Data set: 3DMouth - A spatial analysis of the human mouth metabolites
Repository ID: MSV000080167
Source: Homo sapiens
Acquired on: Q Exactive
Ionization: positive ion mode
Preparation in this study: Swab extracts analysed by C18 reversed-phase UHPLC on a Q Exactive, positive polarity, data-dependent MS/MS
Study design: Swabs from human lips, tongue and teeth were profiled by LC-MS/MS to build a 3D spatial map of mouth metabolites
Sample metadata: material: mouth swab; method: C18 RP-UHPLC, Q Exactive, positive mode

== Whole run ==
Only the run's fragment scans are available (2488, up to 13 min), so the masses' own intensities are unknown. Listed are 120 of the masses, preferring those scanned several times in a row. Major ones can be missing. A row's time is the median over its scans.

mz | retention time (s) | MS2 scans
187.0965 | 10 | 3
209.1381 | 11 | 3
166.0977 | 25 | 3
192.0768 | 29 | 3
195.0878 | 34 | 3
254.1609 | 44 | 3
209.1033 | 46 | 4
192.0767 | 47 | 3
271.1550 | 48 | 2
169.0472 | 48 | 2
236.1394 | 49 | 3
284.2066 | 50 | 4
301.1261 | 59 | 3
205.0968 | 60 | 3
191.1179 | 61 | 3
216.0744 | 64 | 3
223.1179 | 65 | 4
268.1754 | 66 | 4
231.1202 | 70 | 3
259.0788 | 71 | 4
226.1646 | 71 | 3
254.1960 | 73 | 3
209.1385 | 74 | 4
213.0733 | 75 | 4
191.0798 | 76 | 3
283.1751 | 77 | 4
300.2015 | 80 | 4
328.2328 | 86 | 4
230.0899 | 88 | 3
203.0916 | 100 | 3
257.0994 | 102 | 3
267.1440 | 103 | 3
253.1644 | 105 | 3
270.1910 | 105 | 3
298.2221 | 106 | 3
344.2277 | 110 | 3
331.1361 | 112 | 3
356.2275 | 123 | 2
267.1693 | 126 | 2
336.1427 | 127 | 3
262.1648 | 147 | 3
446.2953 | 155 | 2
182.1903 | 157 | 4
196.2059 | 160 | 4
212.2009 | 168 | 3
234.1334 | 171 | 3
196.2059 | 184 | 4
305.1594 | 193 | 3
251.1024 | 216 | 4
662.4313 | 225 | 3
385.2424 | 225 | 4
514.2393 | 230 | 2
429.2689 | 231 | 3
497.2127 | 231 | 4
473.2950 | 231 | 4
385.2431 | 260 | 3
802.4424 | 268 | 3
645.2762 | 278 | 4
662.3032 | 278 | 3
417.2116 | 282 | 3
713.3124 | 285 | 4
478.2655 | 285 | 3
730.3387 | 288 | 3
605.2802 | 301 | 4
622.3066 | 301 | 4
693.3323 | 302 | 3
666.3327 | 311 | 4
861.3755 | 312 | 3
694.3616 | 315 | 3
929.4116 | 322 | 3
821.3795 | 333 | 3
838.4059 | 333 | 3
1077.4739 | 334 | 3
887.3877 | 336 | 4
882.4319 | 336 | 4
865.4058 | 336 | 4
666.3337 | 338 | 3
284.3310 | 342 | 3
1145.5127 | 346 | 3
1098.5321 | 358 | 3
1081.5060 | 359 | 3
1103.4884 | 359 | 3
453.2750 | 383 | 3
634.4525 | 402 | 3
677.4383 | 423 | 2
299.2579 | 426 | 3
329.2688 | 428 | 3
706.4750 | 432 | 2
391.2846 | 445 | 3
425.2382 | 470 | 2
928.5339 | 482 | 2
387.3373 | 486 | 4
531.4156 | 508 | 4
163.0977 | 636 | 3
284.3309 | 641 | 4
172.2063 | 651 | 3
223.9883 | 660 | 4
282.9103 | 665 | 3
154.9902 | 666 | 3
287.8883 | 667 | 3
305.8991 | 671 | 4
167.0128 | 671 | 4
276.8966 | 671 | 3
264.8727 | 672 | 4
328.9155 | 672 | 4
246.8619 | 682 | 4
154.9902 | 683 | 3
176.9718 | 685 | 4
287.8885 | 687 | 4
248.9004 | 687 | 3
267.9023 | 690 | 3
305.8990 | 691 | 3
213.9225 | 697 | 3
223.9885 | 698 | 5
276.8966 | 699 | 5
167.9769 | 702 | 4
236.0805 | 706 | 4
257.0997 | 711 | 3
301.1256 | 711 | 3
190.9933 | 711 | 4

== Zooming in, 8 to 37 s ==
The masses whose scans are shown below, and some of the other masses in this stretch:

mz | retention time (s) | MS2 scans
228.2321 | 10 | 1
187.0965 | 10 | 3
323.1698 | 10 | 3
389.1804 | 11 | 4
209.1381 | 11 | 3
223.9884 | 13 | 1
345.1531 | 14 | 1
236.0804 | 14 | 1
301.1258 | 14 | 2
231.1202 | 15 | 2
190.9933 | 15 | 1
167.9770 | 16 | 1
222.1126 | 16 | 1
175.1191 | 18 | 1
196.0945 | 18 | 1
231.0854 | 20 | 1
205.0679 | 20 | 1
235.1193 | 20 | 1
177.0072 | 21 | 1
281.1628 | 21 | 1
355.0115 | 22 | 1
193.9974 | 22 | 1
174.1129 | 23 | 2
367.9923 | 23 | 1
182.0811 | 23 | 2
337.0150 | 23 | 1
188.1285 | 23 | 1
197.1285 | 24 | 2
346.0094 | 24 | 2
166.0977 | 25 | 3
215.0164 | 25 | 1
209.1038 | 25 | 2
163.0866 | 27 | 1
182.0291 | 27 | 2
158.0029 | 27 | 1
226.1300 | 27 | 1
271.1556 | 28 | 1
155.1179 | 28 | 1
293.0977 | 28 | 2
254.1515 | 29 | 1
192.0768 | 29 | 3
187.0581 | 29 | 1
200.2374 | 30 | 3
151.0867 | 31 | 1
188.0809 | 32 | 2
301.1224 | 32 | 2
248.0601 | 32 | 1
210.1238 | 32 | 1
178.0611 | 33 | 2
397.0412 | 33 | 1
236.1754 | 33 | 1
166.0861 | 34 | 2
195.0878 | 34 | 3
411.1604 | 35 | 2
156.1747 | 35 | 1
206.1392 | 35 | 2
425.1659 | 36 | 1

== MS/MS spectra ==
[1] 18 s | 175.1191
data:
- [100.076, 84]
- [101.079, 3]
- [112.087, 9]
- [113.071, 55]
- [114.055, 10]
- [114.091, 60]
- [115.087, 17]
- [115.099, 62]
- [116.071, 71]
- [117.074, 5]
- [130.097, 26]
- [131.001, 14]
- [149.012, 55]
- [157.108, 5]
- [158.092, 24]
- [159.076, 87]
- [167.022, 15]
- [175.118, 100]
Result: Composition C6H15N4O2+; not identified further.

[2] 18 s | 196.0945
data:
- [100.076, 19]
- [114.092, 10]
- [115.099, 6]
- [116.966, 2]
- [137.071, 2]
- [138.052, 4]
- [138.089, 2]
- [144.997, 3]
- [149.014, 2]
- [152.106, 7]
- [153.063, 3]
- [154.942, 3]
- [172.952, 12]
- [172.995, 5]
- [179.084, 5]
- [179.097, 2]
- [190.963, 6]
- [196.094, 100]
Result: Composition C8H15NNaO3+; not identified further. Another ion of the same compound would help confirm this.

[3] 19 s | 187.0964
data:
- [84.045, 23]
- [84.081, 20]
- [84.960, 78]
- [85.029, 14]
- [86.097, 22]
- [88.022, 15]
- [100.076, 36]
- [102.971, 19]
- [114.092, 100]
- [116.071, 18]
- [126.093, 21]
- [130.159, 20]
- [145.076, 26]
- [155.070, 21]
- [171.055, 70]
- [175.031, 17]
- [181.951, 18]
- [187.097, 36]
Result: By mass alone: 145.076 C9H9N2+, 116.071 C5H10NO2+, 114.092 C6H12NO+, 85.029 C4H5O2+, 84.081 C5H10N+. Commonly read as 84.081 (lysine or pipecolate immonium), though other structures fit. No formula scored well. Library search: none.

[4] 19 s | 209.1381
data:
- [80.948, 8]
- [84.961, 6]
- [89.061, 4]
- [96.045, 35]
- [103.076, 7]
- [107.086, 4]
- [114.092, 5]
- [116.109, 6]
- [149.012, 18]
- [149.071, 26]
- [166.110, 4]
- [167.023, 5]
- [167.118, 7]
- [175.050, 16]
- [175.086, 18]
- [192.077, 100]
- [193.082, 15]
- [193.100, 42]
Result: Composition C9H21O5+; not identified further. This scan alone may not settle the call. Some main peaks are unassigned, so the spectrum may be mixed.

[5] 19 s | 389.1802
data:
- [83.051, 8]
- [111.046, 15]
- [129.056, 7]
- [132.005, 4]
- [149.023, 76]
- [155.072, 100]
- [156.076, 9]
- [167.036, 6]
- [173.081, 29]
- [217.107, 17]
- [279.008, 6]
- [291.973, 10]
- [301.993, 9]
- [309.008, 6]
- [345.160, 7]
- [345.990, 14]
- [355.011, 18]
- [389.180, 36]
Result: Tentative composition C18H29O9+. This scan alone may not settle the call.

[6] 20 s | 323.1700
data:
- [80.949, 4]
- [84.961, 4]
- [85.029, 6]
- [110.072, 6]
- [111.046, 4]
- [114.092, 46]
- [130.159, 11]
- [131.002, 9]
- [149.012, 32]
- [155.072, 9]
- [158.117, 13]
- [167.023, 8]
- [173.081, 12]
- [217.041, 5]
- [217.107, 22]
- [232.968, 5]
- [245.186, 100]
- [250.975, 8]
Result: Tentative composition C14H27O8+. This scan alone may not settle the call. Some main peaks are unassigned, so the spectrum may be mixed.

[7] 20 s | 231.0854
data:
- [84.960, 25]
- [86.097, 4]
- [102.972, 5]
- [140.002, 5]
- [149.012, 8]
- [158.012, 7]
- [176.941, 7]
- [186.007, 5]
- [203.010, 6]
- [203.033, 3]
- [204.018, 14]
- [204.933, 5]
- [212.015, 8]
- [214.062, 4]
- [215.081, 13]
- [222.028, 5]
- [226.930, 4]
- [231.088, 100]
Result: No formula scored well. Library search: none.

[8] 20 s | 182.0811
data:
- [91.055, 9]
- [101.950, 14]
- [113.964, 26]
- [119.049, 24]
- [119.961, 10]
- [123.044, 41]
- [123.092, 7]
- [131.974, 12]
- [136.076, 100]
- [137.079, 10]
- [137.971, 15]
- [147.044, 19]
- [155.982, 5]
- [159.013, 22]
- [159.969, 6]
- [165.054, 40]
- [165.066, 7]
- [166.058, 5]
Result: Losses from the precursor: NH3 to 165.054, H2O + NH3 to 147.044, CH2O2 to 136.076. Formula candidates: C9H12NO3+, score 0.89. If right, neutral C9H11NO3, [M+H]+. If C9H12NO3+: peaks explained: 165.054 C9H9O3+, 147.044 C9H7O2+, 136.076 C8H10NO+, 123.044 C7H7O2+, 119.049 C8H7O+, 91.055 C7H7+. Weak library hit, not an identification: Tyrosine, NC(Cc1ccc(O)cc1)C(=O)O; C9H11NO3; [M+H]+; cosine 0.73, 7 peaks.

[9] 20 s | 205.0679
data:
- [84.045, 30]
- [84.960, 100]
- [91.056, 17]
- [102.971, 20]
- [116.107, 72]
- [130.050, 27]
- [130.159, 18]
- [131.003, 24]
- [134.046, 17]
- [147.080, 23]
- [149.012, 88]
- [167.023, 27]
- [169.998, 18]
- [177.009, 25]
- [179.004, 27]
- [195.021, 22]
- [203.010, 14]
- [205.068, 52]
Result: By mass alone: 130.050 C5H8NO3+. No formula scored well. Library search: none.

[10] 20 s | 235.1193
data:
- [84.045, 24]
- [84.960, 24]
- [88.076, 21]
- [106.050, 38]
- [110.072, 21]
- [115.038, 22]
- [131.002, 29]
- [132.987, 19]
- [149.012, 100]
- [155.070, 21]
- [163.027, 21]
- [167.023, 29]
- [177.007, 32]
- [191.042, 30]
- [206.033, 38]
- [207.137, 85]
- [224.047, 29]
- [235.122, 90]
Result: By mass alone: 110.072 C5H8N3+, 88.076 C4H10NO+, 84.045 C4H6NO+. Commonly read as 110.072 (histidine immonium), 84.045 (glutamate or glutamine fragment), though other structures fit. No formula scored well. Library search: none.

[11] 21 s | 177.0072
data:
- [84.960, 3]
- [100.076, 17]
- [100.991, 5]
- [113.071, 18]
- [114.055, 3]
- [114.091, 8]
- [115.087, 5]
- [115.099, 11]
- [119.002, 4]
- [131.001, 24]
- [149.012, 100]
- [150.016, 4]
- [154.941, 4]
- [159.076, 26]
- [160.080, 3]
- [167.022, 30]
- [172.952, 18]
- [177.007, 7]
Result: Reads as metal adduct ion.

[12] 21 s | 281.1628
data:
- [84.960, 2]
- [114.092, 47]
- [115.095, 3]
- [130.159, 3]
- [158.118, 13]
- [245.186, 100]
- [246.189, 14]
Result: Losses from the precursor: HCl to 245.186. By mass alone: 114.092 C6H12NO+. No formula scored well. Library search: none.

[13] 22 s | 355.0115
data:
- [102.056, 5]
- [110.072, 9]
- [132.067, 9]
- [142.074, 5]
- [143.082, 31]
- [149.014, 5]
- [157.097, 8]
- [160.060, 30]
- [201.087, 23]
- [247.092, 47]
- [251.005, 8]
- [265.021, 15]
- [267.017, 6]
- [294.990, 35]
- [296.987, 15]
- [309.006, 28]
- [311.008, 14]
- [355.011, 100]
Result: By mass alone: 143.082 C6H11N2O2+, 110.072 C5H8N3+. Commonly read as 110.072 (histidine immonium), though other structures fit. No formula scored well. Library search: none.

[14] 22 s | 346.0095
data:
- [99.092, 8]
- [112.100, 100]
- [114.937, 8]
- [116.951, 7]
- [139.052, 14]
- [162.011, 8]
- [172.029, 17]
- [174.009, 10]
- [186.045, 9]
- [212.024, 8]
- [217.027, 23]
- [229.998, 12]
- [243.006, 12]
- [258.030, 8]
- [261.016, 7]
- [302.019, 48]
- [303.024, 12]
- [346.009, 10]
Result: By mass alone: 99.092 C5H11N2+. No formula scored well. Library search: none.

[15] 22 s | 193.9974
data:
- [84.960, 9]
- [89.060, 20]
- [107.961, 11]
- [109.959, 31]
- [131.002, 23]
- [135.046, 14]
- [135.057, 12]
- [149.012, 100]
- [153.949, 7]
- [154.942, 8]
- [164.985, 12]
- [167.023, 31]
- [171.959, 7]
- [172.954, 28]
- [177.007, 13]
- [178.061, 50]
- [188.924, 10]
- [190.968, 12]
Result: No formula scored well. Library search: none.

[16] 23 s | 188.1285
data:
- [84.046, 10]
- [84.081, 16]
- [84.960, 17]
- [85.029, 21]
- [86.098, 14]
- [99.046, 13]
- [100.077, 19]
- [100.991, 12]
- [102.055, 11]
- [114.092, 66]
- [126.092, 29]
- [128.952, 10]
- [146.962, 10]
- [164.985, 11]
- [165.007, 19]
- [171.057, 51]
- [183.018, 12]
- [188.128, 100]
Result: Composition C9H18NO3+; not identified further. This scan alone may not settle the call.

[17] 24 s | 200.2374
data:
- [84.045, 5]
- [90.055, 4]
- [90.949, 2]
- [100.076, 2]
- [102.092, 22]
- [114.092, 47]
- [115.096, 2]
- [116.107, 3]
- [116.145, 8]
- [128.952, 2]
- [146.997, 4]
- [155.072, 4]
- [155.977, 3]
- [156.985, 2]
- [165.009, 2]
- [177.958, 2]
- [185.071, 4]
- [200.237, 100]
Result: Tentative composition C13H30N+.

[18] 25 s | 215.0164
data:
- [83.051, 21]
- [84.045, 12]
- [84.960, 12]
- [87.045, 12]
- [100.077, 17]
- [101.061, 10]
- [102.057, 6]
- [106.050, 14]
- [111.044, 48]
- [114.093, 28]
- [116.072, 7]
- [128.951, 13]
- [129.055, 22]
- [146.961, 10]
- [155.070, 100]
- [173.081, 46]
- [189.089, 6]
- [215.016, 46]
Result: Tentative composition C6H8NaO7+. This spectrum alone may not be enough to confirm it. Some main peaks are unassigned, so the spectrum may be mixed.

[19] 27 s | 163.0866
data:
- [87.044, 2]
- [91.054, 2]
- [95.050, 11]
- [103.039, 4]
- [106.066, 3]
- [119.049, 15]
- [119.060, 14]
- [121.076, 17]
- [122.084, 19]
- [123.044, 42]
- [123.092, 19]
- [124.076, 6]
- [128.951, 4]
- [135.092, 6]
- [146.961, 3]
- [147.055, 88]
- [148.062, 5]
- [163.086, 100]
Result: Likely formula C9H10N2O ([M+H]+, ion C9H11N2O+).
Assigned peaks: 163.086 = precursor; 147.055 = C8H7N2O+; 135.092 = C8H11N2+; 124.076 = C7H10NO+; 122.084 = C7H10N2+•; 121.076 = C7H9N2+; 119.060 = C7H7N2+; 119.049 = C8H7O+; 95.050 = C6H7O+

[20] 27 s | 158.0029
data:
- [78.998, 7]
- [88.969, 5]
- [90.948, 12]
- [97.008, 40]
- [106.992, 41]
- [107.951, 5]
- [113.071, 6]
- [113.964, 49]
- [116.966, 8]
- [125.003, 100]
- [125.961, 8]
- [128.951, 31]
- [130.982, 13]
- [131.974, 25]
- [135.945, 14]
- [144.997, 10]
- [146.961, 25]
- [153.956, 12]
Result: Reads as inorganic or metal-containing ion.

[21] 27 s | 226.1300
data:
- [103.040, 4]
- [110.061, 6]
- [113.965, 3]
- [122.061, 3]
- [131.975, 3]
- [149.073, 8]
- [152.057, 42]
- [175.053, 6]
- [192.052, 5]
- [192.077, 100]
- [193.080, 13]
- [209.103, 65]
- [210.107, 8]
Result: Tentative composition C9H16N5O2+. Some main peaks are unassigned, so the spectrum may be mixed.

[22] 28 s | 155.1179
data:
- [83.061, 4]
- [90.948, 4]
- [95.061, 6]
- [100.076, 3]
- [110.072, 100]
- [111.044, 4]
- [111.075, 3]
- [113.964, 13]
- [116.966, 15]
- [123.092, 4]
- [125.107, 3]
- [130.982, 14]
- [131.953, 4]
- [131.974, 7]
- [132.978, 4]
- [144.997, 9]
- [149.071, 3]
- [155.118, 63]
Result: Likely formula C8H14N2O ([M+H]+, ion C8H15N2O+).

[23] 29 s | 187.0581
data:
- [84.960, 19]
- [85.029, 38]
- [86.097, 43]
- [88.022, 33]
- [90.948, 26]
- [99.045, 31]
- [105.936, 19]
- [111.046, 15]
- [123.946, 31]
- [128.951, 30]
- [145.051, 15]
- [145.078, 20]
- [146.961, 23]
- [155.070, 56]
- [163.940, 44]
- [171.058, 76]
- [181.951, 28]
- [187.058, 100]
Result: No formula scored well. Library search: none.

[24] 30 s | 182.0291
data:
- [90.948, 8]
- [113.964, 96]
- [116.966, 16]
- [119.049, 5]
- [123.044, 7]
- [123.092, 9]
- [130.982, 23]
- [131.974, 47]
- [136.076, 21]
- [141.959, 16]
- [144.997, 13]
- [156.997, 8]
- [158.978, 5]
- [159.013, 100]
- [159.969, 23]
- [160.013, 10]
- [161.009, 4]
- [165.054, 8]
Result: By mass alone: 123.044 C7H7O2+. No formula scored well. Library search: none.

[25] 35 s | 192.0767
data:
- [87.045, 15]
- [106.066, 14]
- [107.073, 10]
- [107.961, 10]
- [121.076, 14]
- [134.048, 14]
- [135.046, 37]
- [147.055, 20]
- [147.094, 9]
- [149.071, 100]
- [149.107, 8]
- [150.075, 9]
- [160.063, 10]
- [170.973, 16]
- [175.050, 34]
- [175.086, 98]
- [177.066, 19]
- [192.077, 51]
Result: Likely formula C9H9N3O2 ([M+H]+, ion C9H10N3O2+).
Assigned peaks: 192.077 = precursor; 175.050 = C9H7N2O2+; 149.071 = C8H9N2O+; 147.055 = C8H7N2O+; 134.048 = C7H6N2O+•; 121.076 = C7H9N2+; 107.073 = C7H9N+•; 106.066 = C7H8N+; 87.045 = C4H7O2+

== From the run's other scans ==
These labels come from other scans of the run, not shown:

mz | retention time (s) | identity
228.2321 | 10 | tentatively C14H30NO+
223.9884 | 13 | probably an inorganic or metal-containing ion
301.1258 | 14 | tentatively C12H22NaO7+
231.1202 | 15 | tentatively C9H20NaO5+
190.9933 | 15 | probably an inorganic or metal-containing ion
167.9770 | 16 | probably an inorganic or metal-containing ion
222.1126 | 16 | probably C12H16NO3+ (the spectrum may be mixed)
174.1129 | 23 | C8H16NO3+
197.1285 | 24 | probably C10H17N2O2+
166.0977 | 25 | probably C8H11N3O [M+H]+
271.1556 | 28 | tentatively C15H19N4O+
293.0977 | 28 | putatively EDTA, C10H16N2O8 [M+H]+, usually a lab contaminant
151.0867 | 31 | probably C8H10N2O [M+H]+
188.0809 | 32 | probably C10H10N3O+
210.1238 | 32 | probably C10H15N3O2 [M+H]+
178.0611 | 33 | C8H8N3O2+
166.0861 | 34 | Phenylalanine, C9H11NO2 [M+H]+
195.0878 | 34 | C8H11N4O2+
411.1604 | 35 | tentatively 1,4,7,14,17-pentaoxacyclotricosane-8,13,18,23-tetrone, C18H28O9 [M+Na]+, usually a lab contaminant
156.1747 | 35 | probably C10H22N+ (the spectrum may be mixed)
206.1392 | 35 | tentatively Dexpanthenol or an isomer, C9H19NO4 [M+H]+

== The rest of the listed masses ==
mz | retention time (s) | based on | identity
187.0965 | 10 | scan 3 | unlabelled
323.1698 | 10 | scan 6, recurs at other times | tentatively C14H27O8+ (the spectrum may be mixed) (perhaps background, or a peak's tail)
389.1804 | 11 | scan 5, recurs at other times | tentatively C18H29O9+ (perhaps background, or a peak's tail)
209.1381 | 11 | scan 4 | probably C9H21O5+ (the spectrum may be mixed)
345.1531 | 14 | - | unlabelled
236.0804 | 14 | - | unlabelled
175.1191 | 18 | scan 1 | probably C6H15N4O2+
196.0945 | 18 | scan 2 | probably C8H15NNaO3+
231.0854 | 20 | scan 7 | unlabelled
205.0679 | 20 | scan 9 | unlabelled
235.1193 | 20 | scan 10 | unlabelled
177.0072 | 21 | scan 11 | probably a metal adduct ion
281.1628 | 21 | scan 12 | unlabelled
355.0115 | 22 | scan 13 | unlabelled
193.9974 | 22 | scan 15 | unlabelled
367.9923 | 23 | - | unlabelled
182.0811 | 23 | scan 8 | unlabelled
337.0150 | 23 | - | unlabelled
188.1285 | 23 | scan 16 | probably C9H18NO3+
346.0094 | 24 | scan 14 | unlabelled
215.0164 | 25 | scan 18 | tentatively C6H8NaO7+ (the spectrum may be mixed)
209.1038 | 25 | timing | probably [M+NH4]+ of the molecule that gives 192.0768 (C9H9N3O2)
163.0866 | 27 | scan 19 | probably C9H10N2O [M+H]+
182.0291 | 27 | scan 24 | unlabelled
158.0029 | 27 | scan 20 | probably an inorganic or metal-containing ion
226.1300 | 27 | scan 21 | tentatively C9H16N5O2+ (the spectrum may be mixed)
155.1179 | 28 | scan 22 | probably C8H14N2O [M+H]+
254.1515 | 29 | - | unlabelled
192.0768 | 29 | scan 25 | probably C9H9N3O2 [M+H]+
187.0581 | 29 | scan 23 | unlabelled
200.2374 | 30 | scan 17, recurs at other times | tentatively C13H30N+ (perhaps background, or a peak's tail)
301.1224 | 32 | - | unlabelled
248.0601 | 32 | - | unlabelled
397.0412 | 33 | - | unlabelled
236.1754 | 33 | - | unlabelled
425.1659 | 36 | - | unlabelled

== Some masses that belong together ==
- At 29 s, 2 masses probably come from one molecule, C9H9N3O2: 192.0768 [M+H]+ and 209.1038 [M+NH4]+.